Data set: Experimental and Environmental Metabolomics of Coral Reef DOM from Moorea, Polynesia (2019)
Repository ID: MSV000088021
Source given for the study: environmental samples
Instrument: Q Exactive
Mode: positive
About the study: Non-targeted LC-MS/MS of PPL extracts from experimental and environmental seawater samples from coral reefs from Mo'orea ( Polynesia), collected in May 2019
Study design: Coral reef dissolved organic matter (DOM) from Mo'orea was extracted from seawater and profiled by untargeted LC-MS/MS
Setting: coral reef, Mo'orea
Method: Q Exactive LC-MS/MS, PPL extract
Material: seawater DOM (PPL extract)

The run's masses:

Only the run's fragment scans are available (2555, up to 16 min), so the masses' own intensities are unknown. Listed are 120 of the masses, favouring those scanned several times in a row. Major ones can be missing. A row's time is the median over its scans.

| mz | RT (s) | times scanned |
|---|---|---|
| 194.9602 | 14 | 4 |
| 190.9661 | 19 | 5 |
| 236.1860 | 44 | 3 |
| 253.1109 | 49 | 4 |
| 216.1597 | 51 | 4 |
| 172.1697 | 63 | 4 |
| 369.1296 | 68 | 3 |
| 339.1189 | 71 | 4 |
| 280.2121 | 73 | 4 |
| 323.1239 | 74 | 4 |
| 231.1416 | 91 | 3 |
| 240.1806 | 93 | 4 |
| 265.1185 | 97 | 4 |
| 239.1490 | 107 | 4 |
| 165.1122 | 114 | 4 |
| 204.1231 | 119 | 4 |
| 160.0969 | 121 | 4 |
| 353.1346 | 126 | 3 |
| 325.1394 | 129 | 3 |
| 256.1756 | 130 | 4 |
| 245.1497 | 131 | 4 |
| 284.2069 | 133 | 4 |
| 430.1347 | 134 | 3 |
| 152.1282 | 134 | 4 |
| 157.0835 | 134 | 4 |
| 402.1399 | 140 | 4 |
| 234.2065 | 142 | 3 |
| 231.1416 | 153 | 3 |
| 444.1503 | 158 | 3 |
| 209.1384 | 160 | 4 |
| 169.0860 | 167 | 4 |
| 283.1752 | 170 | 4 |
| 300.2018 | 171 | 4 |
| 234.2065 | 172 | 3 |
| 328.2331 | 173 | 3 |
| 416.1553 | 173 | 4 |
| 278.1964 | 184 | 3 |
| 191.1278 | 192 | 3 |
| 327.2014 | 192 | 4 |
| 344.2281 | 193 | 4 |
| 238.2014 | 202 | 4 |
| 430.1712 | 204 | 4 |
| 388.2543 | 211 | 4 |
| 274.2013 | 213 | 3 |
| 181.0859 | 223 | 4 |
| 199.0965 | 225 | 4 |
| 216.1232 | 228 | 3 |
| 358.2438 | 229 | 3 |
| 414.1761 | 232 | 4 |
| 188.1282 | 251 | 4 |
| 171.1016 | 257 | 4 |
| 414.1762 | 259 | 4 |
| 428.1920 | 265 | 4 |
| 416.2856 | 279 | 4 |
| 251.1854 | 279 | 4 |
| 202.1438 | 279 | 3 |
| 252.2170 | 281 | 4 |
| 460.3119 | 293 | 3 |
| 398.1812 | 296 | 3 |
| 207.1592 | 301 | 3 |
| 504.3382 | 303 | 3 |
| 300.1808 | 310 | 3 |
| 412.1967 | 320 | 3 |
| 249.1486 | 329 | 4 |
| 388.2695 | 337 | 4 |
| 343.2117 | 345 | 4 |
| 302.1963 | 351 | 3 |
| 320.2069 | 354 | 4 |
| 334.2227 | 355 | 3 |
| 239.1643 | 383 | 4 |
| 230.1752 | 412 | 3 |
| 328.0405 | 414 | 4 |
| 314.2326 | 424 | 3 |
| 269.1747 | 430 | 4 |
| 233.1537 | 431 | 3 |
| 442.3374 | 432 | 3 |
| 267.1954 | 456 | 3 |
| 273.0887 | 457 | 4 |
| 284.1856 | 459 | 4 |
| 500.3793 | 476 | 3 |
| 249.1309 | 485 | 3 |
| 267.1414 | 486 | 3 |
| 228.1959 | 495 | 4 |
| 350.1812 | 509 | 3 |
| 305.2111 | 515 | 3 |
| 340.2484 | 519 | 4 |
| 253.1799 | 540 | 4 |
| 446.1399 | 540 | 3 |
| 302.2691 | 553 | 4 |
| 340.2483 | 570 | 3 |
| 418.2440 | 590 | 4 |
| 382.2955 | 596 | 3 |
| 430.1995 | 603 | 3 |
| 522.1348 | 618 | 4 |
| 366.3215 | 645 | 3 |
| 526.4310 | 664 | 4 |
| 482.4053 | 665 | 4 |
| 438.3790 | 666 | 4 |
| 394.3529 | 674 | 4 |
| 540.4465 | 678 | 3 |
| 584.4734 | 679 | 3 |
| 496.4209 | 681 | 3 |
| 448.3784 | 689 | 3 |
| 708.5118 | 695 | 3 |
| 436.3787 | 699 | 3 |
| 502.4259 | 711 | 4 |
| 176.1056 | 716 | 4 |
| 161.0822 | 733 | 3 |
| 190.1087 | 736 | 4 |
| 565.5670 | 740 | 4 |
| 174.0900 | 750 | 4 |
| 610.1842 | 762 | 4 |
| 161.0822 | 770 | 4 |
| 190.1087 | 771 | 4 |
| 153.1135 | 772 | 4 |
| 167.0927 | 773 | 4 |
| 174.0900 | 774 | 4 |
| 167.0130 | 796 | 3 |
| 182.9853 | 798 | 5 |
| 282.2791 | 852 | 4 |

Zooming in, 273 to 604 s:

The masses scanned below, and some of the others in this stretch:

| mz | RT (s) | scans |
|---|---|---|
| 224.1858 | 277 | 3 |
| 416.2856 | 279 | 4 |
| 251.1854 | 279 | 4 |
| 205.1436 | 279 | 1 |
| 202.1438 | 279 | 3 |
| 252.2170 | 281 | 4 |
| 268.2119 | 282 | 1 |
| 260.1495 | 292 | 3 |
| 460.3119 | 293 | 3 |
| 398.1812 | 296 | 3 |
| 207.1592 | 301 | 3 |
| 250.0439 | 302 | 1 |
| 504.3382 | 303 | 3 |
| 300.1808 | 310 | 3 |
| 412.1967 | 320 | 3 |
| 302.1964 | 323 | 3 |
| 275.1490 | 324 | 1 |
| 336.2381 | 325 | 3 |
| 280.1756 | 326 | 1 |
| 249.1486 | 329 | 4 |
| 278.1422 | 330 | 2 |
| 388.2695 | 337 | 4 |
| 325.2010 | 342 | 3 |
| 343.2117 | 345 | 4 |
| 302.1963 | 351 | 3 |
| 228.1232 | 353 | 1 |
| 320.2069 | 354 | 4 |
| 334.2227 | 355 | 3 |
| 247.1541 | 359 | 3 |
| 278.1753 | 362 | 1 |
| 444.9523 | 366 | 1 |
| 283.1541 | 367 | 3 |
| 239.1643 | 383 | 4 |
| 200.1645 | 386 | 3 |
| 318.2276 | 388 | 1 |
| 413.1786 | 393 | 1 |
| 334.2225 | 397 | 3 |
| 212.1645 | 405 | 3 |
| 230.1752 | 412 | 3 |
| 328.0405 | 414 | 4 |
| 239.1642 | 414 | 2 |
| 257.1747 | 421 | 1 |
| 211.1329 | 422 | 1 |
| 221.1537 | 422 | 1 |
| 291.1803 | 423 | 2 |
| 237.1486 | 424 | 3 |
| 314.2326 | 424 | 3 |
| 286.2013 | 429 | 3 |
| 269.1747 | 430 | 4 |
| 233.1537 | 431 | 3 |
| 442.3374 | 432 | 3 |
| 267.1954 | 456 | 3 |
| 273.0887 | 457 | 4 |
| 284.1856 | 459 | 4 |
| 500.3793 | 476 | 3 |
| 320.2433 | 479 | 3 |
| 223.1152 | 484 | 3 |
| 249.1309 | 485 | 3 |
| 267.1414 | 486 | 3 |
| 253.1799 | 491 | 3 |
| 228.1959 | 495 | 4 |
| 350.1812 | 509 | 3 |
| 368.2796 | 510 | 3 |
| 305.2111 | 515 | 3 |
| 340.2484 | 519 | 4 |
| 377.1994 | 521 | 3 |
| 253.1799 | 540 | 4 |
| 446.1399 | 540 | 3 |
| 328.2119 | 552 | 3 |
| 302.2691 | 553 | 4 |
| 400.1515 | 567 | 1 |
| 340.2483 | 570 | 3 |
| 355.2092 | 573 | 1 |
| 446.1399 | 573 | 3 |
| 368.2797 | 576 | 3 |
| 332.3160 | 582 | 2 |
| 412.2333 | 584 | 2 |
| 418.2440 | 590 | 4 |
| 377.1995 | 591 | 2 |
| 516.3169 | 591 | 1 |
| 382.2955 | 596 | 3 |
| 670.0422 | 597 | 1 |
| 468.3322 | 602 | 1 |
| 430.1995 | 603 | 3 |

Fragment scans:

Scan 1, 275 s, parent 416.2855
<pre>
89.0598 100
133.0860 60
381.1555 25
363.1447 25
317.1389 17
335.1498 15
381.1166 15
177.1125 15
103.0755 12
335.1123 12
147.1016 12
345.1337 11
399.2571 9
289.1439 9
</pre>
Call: Likely formula C18H38O9 ([M+NH4]+, ion C18H42NO9+).
Peak assignments:
  177.1125: C8H17O4+
  147.1016: C7H15O3+
  133.0860: C6H13O3+
  103.0755: C5H11O2+
  89.0598: C4H9O2+

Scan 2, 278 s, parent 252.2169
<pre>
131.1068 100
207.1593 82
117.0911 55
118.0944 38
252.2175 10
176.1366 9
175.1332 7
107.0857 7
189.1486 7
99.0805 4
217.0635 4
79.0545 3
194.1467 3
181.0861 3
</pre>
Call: Likely formula C12H26O4 ([M+NH4]+, ion C12H30NO4+).
Peak assignments:
  252.2175: C12H30NO4+ (precursor)
  207.1593: C10H23O4+ (loss of C2H7N)
  189.1486: C10H21O3+
  175.1332: C9H19O3+
  131.1068: C7H15O2+
  117.0911: C6H13O2+
  107.0857: C8H11+
  99.0805: C6H11O+

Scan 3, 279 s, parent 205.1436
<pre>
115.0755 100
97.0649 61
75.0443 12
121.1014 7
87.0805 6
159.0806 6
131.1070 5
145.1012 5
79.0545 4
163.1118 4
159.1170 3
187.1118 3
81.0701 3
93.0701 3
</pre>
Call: Likely formula C10H20O4 ([M+H]+, ion C10H21O4+).
Peak assignments:
  131.1070: C7H15O2+ (loss of C3H6O2)
  121.1014: C9H13+
  115.0755: C6H11O2+ (loss of C4H10O2)
  97.0649: C6H9O+
  87.0805: C5H11O+
  79.0545: C6H7+
  75.0443: C3H7O2+

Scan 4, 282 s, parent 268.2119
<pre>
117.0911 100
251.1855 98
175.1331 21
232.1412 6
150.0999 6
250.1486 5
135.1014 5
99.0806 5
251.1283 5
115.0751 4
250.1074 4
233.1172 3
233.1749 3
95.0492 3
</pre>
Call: Likely formula C12H26O5 ([M+NH4]+, ion C12H30NO5+).
Candidates for C12H26O5 [M+NH4]+, with the chance of each:
  3-[3-[3-(3-hydroxypropoxy)propoxy]propoxy]propan-1-ol, OCCCOCCCOCCCOCCCO: 0.22
  CC(O)COCC(C)OC(C)COCC(C)O: 0.10
  CC(O)COC(C)COCC(C)OCC(C)O: 0.03
  not listed: 0.65
Peak assignments:
  251.1855: C12H27O5+ (loss of NH3)
  175.1331: C9H19O3+
  135.1014: C6H15O3+
  117.0911: C6H13O2+
  115.0751: C6H11O2+
  99.0806: C6H11O+

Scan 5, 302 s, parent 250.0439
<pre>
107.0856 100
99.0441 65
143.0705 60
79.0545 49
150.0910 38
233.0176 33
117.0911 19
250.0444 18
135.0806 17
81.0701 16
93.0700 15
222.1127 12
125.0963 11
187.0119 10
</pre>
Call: Likely formula C9H13BrO2 ([M+NH4]+, ion C9H17BrNO2+).
Peak assignments:
  250.0444: C9H17BrNO2+ (precursor)
  233.0176: C9H14BrO2+ (loss of NH3)
  187.0119: C8H12Br+ (loss of CH5NO2)
  135.0806: C9H11O+
  125.0963: C8H13O+
  117.0911: C6H13O2+
  107.0856: C8H11+
  99.0441: C5H7O2+
  93.0700: C7H9+
  81.0701: C6H9+
  79.0545: C6H7+

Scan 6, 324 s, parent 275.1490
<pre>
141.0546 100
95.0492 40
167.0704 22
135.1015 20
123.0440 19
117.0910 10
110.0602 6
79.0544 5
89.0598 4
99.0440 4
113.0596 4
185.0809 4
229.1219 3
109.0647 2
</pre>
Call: Likely formula C13H22O6 ([M+H]+, ion C13H23O6+).
Peak assignments:
  141.0546: C7H9O3+
  135.1015: C6H15O3+
  123.0440: C7H7O2+
  117.0910: C6H13O2+
  113.0596: C6H9O2+
  99.0440: C5H7O2+
  95.0492: C6H7O+
  89.0598: C4H9O2+
  79.0544: C6H7+

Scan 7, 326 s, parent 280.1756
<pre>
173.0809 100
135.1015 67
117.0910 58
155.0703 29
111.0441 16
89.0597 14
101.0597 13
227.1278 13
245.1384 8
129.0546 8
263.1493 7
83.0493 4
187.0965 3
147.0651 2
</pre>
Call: Likely formula C12H22O6 ([M+NH4]+, ion C12H26NO6+).
Peak assignments:
  263.1493: C12H23O6+ (loss of NH3)
  245.1384: C12H21O5+ (loss of H2O + NH3)
  227.1278: C12H19O4+ (loss of 2 H2O + NH3)
  135.1015: C6H15O3+
  129.0546: C6H9O3+
  117.0910: C6H13O2+
  111.0441: C6H7O2+
  101.0597: C5H9O2+
  89.0597: C4H9O2+

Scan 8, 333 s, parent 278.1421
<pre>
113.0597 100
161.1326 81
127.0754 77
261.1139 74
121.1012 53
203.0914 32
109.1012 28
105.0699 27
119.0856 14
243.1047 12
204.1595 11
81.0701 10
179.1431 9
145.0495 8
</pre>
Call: Likely formula C12H20O4S ([M+NH4]+, ion C12H24NO4S+).
Peak assignments:
  243.1047: C12H19O3S+ (loss of H2O + NH3)
  204.1595: C10H22NO3+ (loss of C2H2OS)
  179.1431: C12H19O+
  145.0495: C6H9O4+
  127.0754: C7H11O2+
  121.1012: C9H13+
  119.0856: C9H11+
  113.0597: C6H9O2+
  109.1012: C8H13+
  105.0699: C8H9+
  81.0701: C6H9+

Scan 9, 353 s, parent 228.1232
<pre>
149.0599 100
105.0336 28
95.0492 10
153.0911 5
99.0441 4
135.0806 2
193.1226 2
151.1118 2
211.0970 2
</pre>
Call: The ion is C11H18NO4+. Class: Benzene and substituted derivatives.
Peak assignments:
  153.0911: C9H13O2+ (loss of C2H5NO2)
  149.0599: C9H9O2+
  105.0336: C7H5O+
  99.0441: C5H7O2+
  95.0492: C6H7O+

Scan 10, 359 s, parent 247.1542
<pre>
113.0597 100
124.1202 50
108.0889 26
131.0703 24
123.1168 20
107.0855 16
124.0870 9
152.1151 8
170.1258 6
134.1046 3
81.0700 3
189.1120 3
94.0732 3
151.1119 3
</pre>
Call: Likely formula C12H22O5 ([M+H]+, ion C12H23O5+).
Peak assignments:
  131.0703: C6H11O3+
  123.1168: C9H15+
  113.0597: C6H9O2+
  107.0855: C8H11+

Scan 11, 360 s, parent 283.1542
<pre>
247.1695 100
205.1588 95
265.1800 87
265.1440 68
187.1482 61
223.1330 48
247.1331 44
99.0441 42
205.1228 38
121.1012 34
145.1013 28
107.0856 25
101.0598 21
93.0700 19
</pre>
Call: Likely formula C15H22O5 ([M+H]+, ion C15H23O5+).
Peak assignments:
  265.1440: C15H21O4+ (loss of H2O)
  247.1331: C15H19O3+ (loss of 2 H2O)
  223.1330: C13H19O3+ (loss of C2H4O2)
  205.1588: C14H21O+ (loss of CH2O4)
  205.1228: C13H17O2+ (loss of C2H6O3)
  187.1482: C14H19+ (loss of CH4O5)
  145.1013: C11H13+
  121.1012: C9H13+
  107.0856: C8H11+
  101.0598: C5H9O2+
  99.0441: C5H7O2+
  93.0700: C7H9+

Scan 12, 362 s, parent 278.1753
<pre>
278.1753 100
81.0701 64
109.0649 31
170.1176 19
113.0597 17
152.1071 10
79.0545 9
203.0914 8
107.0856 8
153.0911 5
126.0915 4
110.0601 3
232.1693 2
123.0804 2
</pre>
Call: The ion is C16H24NO3+.
Peak assignments:
  278.1753: C16H24NO3+ (precursor)
  170.1176: C9H16NO2+
  153.0911: C9H13O2+
  152.1071: C9H14NO+
  126.0915: C7H12NO+
  113.0597: C6H9O2+
  110.0601: C6H8NO+
  109.0649: C7H9O+
  107.0856: C8H11+
  81.0701: C6H9+
  79.0545: C6H7+

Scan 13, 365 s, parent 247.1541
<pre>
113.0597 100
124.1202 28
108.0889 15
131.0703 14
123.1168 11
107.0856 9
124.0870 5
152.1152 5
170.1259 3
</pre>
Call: Likely formula C12H22O5 ([M+H]+, ion C12H23O5+).
Peak assignments:
  131.0703: C6H11O3+
  123.1168: C9H15+
  113.0597: C6H9O2+
  107.0856: C8H11+

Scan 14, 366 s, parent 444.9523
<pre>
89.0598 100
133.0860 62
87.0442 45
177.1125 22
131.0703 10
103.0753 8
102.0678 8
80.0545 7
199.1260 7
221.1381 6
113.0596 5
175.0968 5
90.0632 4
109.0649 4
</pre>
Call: By mass alone: 133.0860 C6H13O3+, 131.0703 C6H11O3+, 113.0596 C6H9O2+, 103.0753 C5H11O2+, 89.0598 C4H9O2+, 87.0442 C4H7O2+.

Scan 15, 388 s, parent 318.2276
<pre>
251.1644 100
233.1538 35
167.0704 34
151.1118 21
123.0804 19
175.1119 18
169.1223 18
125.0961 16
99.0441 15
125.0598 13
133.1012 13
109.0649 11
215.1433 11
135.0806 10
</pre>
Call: Likely formula C16H28O5 ([M+NH4]+, ion C16H32NO5+).
Peak assignments:
  251.1644: C15H23O3+
  233.1538: C15H21O2+
  215.1433: C15H19O+
  169.1223: C10H17O2+
  167.0704: C9H11O3+
  151.1118: C10H15O+
  135.0806: C9H11O+
  133.1012: C10H13+
  125.0961: C8H13O+
  125.0598: C7H9O2+
  123.0804: C8H11O+
  109.0649: C7H9O+
  99.0441: C5H7O2+

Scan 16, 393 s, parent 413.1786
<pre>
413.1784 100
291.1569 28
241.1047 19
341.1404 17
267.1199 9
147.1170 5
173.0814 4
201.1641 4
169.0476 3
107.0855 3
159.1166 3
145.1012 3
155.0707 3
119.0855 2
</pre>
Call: Likely formula C18H30O9 ([M+Na]+, ion C18H30NaO9+). This ion alone may not settle the call.
Peak assignments:
  413.1784: C18H30NaO9+ (precursor)
  291.1569: C15H24NaO4+
  267.1199: C12H20NaO5+
  241.1047: C10H18NaO5+
  201.1641: C15H21+
  173.0814: C8H13O4+
  169.0476: C6H10NaO4+
  159.1166: C12H15+
  155.0707: C8H11O3+
  147.1170: C11H15+
  145.1012: C11H13+
  119.0855: C9H11+
  107.0855: C8H11+

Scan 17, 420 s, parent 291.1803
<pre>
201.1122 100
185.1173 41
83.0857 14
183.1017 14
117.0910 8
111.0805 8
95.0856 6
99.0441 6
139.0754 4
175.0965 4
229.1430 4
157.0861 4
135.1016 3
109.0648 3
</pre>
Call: Likely formula C14H26O6 ([M+H]+, ion C14H27O6+).
Peak assignments:
  201.1122: C10H17O4+ (loss of C4H10O2)
  185.1173: C10H17O3+
  117.0910: C6H13O2+
  111.0805: C7H11O+
  99.0441: C5H7O2+
  95.0856: C7H11+
  83.0857: C6H11+

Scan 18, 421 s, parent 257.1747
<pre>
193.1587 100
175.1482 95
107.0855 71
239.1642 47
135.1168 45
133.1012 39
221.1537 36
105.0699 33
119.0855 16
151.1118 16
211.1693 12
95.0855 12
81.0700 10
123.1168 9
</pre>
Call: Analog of Dodecanedioic acid (O=C(O)CCCCCCCCCCC(=O)O); mass difference +26.0157, +C2H2. (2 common, 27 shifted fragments) Likely C14H24O4, observed as [M+H]+. The link is tentative.
Peak assignments:
  239.1642: C14H23O3+ (loss of H2O)
  221.1537: C14H21O2+ (loss of 2 H2O)
  211.1693: C13H23O2+ (loss of CH2O2)
  193.1587: C13H21O+ (loss of CH2O2 + H2O)
  175.1482: C13H19+
  151.1118: C10H15O+
  135.1168: C10H15+
  133.1012: C10H13+
  123.1168: C9H15+
  119.0855: C9H11+
  107.0855: C8H11+
  105.0699: C8H9+
  95.0855: C7H11+
  81.0700: C6H9+

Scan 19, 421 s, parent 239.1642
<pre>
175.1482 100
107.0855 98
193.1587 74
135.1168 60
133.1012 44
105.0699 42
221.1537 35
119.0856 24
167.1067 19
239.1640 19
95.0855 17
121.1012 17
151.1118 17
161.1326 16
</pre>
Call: The ion is C14H23O3+.
Peak assignments:
  239.1640: C14H23O3+ (precursor)
  221.1537: C14H21O2+ (loss of H2O)
  193.1587: C13H21O+ (loss of CH2O2)
  175.1482: C13H19+ (loss of CH2O2 + H2O)
  167.1067: C10H15O2+ (loss of C4H8O)
  161.1326: C12H17+ (loss of C2H6O3)
  151.1118: C10H15O+ (loss of C4H8O2)
  135.1168: C10H15+
  133.1012: C10H13+
  121.1012: C9H13+
  119.0856: C9H11+
  107.0855: C8H11+
  105.0699: C8H9+
  95.0855: C7H11+

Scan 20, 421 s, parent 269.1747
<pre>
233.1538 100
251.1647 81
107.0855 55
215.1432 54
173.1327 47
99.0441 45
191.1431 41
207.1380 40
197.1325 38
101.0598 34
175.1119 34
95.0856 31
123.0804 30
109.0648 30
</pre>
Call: The ion is C15H25O4+.
Peak assignments:
  251.1647: C15H23O3+ (loss of H2O)
  233.1538: C15H21O2+ (loss of 2 H2O)
  215.1432: C15H19O+ (loss of 3 H2O)
  207.1380: C13H19O2+ (loss of C2H6O2)
  197.1325: C15H17+
  191.1431: C13H19O+ (loss of C2H6O3)
  175.1119: C12H15O+
  173.1327: C13H17+
  123.0804: C8H11O+
  109.0648: C7H9O+
  107.0855: C8H11+
  101.0598: C5H9O2+
  99.0441: C5H7O2+
  95.0856: C7H11+

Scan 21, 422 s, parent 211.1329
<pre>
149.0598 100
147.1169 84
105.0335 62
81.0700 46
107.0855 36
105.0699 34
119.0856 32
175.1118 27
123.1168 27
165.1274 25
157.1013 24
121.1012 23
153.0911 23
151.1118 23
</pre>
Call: The ion is C12H19O3+.
Peak assignments:
  175.1118: C12H15O+ (loss of 2 H2O)
  165.1274: C11H17O+ (loss of CH2O2)
  157.1013: C12H13+ (loss of 3 H2O)
  153.0911: C9H13O2+ (loss of C3H6O)
  151.1118: C10H15O+ (loss of C2H4O2)
  149.0598: C9H9O2+
  147.1169: C11H15+ (loss of CH2O2 + H2O)
  123.1168: C9H15+ (loss of C3H4O3)
  121.1012: C9H13+ (loss of C3H6O3)
  119.0856: C9H11+ (loss of C3H8O3)
  107.0855: C8H11+
  105.0699: C8H9+
  105.0335: C7H5O+
  81.0700: C6H9+

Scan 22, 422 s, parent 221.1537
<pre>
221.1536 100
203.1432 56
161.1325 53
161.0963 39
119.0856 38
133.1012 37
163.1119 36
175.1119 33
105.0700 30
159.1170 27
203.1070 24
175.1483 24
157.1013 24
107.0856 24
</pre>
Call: The ion is C14H21O2+.
Peak assignments:
  221.1536: C14H21O2+ (precursor)
  203.1432: C14H19O+ (loss of H2O)
  175.1483: C13H19+ (loss of CH2O2)
  175.1119: C12H15O+ (loss of C2H6O)
  163.1119: C11H15O+ (loss of C3H6O)
  161.1325: C12H17+ (loss of C2H4O2)
  161.0963: C11H13O+ (loss of C3H8O)
  159.1170: C12H15+ (loss of C2H6O2)
  157.1013: C12H13+
  133.1012: C10H13+ (loss of C4H8O2)
  119.0856: C9H11+
  107.0856: C8H11+
  105.0700: C8H9+

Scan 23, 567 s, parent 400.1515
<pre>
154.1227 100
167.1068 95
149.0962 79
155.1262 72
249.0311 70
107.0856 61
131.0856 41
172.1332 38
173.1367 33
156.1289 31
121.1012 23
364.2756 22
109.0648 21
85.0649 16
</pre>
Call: By mass alone: 172.1332 C9H18NO2+, 167.1068 C10H15O2+, 154.1227 C9H16NO+, 149.0962 C10H13O+, 131.0856 C10H11+, 121.1012 C9H13+, 109.0648 C7H9O+, 107.0856 C8H11+, 85.0649 C5H9O+.

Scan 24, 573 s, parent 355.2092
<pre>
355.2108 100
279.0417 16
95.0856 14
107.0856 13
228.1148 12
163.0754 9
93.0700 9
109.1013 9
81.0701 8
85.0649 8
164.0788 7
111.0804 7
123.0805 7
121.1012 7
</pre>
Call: Likely formula C17H32O6 ([M+Na]+, ion C17H32NaO6+). This ion alone may not settle the call.
Peak assignments:
  355.2108: C17H32NaO6+ (precursor)
  163.0754: C10H11O2+
  123.0805: C8H11O+
  121.1012: C9H13+
  111.0804: C7H11O+
  109.1013: C8H13+
  107.0856: C8H11+
  95.0856: C7H11+
  93.0700: C7H9+
  85.0649: C5H9O+
  81.0701: C6H9+

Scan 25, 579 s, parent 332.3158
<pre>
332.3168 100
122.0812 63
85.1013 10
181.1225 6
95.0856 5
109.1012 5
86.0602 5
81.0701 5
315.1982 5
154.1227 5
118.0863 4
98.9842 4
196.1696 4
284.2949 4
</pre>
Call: Tentative composition C19H42NO3+.
Peak assignments:
  332.3168: C19H42NO3+ (precursor)
  284.2949: C18H38NO+ (loss of CH4O2)
  154.1227: C9H16NO+
  122.0812: C4H12NO3+
  118.0863: C5H12NO2+
  109.1012: C8H13+
  95.0856: C7H11+
  86.0602: C4H8NO+
  85.1013: C6H13+
  81.0701: C6H9+

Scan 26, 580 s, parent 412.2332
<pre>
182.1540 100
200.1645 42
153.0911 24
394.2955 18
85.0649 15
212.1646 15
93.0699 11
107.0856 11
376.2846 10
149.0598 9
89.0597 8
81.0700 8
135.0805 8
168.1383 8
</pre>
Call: Tentative composition C21H34NO7+.
Peak assignments:
  212.1646: C12H22NO2+
  200.1645: C11H22NO2+
  182.1540: C11H20NO+
  168.1383: C10H18NO+
  153.0911: C9H13O2+
  149.0598: C9H9O2+
  135.0805: C9H11O+
  107.0856: C8H11+
  93.0699: C7H9+
  89.0597: C4H9O2+
  85.0649: C5H9O+
  81.0700: C6H9+

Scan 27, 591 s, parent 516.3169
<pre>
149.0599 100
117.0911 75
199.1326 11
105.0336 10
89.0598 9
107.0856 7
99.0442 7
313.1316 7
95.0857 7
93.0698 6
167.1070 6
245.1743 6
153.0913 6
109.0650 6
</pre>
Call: Likely formula C26H42O9 ([M+NH4]+, ion C26H46NO9+).
Peak assignments:
  245.1743: C13H25O4+
  199.1326: C11H19O3+
  167.1070: C10H15O2+
  153.0913: C9H13O2+
  149.0599: C9H9O2+
  117.0911: C6H13O2+
  109.0650: C7H9O+
  107.0856: C8H11+
  105.0336: C7H5O+
  99.0442: C5H7O2+
  95.0857: C7H11+
  93.0698: C7H9+
  89.0598: C4H9O2+

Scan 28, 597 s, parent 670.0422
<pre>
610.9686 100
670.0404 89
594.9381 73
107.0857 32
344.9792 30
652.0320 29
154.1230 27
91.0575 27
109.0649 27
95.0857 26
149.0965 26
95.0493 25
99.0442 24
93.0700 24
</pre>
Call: Neutral losses: H2O to 652.0320, C3H9N to 610.9686. By mass alone: 154.1230 C9H16NO+, 149.0965 C10H13O+, 109.0649 C7H9O+, 107.0857 C8H11+, 99.0442 C5H7O2+, 95.0857 C7H11+, 95.0493 C6H7O+, 93.0700 C7H9+.

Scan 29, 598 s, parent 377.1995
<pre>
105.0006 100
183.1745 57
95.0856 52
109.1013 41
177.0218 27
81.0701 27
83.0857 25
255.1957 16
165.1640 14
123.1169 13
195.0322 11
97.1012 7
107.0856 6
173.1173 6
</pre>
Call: Tentative composition C18H33O6S+.
Peak assignments:
  255.1957: C15H27O3+
  195.0322: C6H11O5S+
  183.1745: C12H23O+
  177.0218: C6H9O4S+
  173.1173: C9H17O3+
  165.1640: C12H21+
  123.1169: C9H15+
  109.1013: C8H13+
  107.0856: C8H11+
  105.0006: C3H5O2S+
  97.1012: C7H13+
  95.0856: C7H11+
  83.0857: C6H11+
  81.0701: C6H9+

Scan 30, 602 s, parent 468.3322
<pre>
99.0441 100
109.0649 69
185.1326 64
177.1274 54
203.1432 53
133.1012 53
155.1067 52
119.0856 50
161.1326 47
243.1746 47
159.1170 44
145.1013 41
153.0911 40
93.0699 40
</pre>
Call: The ion is C26H46NO6+.
Peak assignments:
  243.1746: C17H23O+
  203.1432: C14H19O+
  185.1326: C14H17+
  177.1274: C12H17O+
  161.1326: C12H17+
  159.1170: C12H15+
  155.1067: C9H15O2+
  153.0911: C9H13O2+
  145.1013: C11H13+
  133.1012: C10H13+
  119.0856: C9H11+
  109.0649: C7H9O+
  99.0441: C5H7O2+
  93.0699: C7H9+

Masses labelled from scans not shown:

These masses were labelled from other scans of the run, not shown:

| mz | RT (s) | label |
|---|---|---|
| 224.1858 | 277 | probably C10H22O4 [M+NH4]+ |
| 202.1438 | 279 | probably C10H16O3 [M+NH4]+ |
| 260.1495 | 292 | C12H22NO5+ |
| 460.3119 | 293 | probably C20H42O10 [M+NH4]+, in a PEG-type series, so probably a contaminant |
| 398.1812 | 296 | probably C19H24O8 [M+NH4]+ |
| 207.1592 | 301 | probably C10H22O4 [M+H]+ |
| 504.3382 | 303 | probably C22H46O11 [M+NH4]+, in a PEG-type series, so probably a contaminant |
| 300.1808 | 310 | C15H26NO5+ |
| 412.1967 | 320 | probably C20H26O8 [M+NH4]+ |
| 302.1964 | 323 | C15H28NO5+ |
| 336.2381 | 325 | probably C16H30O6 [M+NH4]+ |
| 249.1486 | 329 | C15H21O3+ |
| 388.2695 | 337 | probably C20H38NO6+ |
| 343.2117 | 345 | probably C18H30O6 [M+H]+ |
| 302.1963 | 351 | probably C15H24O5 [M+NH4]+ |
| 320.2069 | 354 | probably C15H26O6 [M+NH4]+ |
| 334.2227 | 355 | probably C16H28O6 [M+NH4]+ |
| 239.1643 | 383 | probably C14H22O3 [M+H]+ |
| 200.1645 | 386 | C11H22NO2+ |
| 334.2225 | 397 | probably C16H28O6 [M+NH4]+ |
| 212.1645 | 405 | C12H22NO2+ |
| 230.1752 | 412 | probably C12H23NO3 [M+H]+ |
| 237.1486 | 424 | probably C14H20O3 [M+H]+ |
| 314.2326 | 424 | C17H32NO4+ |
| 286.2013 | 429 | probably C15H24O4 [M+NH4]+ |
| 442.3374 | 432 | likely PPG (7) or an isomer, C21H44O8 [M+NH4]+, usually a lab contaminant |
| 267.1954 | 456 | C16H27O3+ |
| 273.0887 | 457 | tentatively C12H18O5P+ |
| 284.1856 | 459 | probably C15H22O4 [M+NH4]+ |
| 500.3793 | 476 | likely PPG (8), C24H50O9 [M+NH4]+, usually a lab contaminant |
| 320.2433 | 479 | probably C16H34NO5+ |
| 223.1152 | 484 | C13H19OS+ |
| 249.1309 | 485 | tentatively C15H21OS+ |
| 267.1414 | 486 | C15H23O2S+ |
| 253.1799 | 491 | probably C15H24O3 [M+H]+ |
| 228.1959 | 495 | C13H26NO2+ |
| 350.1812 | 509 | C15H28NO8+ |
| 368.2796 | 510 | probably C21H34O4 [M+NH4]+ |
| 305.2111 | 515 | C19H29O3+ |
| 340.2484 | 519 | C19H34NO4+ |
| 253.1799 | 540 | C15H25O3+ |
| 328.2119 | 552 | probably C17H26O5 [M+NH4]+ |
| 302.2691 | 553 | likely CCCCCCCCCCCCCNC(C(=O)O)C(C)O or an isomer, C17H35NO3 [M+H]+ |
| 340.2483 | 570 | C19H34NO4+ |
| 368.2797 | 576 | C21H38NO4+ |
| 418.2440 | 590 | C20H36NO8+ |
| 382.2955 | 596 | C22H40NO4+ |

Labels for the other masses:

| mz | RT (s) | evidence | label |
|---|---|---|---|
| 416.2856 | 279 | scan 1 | probably C18H38O9 [M+NH4]+, in a PEG-type series, so probably a contaminant |
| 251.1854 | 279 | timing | probably [M+H]+ of the molecule that gives 268.2119 (C12H26O5) |
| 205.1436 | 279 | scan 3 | probably C10H20O4 [M+H]+ |
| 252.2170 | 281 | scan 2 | probably C12H26O4 [M+NH4]+ |
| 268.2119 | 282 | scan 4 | probably C12H26O5 [M+NH4]+ |
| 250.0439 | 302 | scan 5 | probably C9H13BrO2 [M+NH4]+ |
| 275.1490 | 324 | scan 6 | probably C13H22O6 [M+H]+ |
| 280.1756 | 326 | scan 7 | probably C12H22O6 [M+NH4]+ |
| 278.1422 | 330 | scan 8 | probably C12H20O4S [M+NH4]+ |
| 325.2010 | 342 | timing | probably [M+H-H2O]+ of the molecule that gives 343.2117 (C18H30O6) |
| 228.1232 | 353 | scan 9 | C11H18NO4+ |
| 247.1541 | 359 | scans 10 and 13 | probably C12H22O5 [M+H]+ |
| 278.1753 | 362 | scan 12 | C16H24NO3+ |
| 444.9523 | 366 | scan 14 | unlabelled |
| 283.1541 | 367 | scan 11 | probably C15H22O5 [M+H]+ |
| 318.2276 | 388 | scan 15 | probably C16H28O5 [M+NH4]+ |
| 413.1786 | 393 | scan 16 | probably C18H30O9 [M+Na]+ |
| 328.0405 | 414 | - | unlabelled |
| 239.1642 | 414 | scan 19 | C14H23O3+ |
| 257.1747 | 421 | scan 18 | probably C14H24O4 [M+H]+ |
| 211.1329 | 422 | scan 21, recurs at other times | C12H19O3+ (perhaps background, or a peak's tail) |
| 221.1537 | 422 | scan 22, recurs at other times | C14H21O2+ (perhaps background, or a peak's tail) |
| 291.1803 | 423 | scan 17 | probably C14H26O6 [M+H]+ |
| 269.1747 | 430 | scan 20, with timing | probably [M+H]+ of the molecule that gives 286.2013 (C15H24O4) |
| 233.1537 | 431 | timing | probably [M+H-2H2O]+ of the molecule that gives 286.2013 (C15H24O4) |
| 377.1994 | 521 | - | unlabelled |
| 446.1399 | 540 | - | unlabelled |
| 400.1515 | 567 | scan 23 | unlabelled |
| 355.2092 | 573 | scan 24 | probably C17H32O6 [M+Na]+ |
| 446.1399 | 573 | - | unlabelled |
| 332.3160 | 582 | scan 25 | tentatively C19H42NO3+ |
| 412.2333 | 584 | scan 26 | tentatively C21H34NO7+ |
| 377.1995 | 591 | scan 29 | tentatively C18H33O6S+ |
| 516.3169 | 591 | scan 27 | probably C26H42O9 [M+NH4]+ |
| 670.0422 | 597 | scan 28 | unlabelled |
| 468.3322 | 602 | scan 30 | C26H46NO6+ |
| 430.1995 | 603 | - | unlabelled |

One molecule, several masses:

- At 282 s, 2 masses probably come from one molecule, C12H26O5: 268.2119 [M+NH4]+ and 251.1854 [M+H]+.
- At 345 s, 2 masses probably come from one molecule, C18H30O6: 343.2117 [M+H]+ and 325.2010 [M+H-H2O]+.
- At 429 s, 3 masses probably come from one molecule, C15H24O4: 286.2013 [M+NH4]+, 269.1747 [M+H]+ and 233.1537 [M+H-2H2O]+.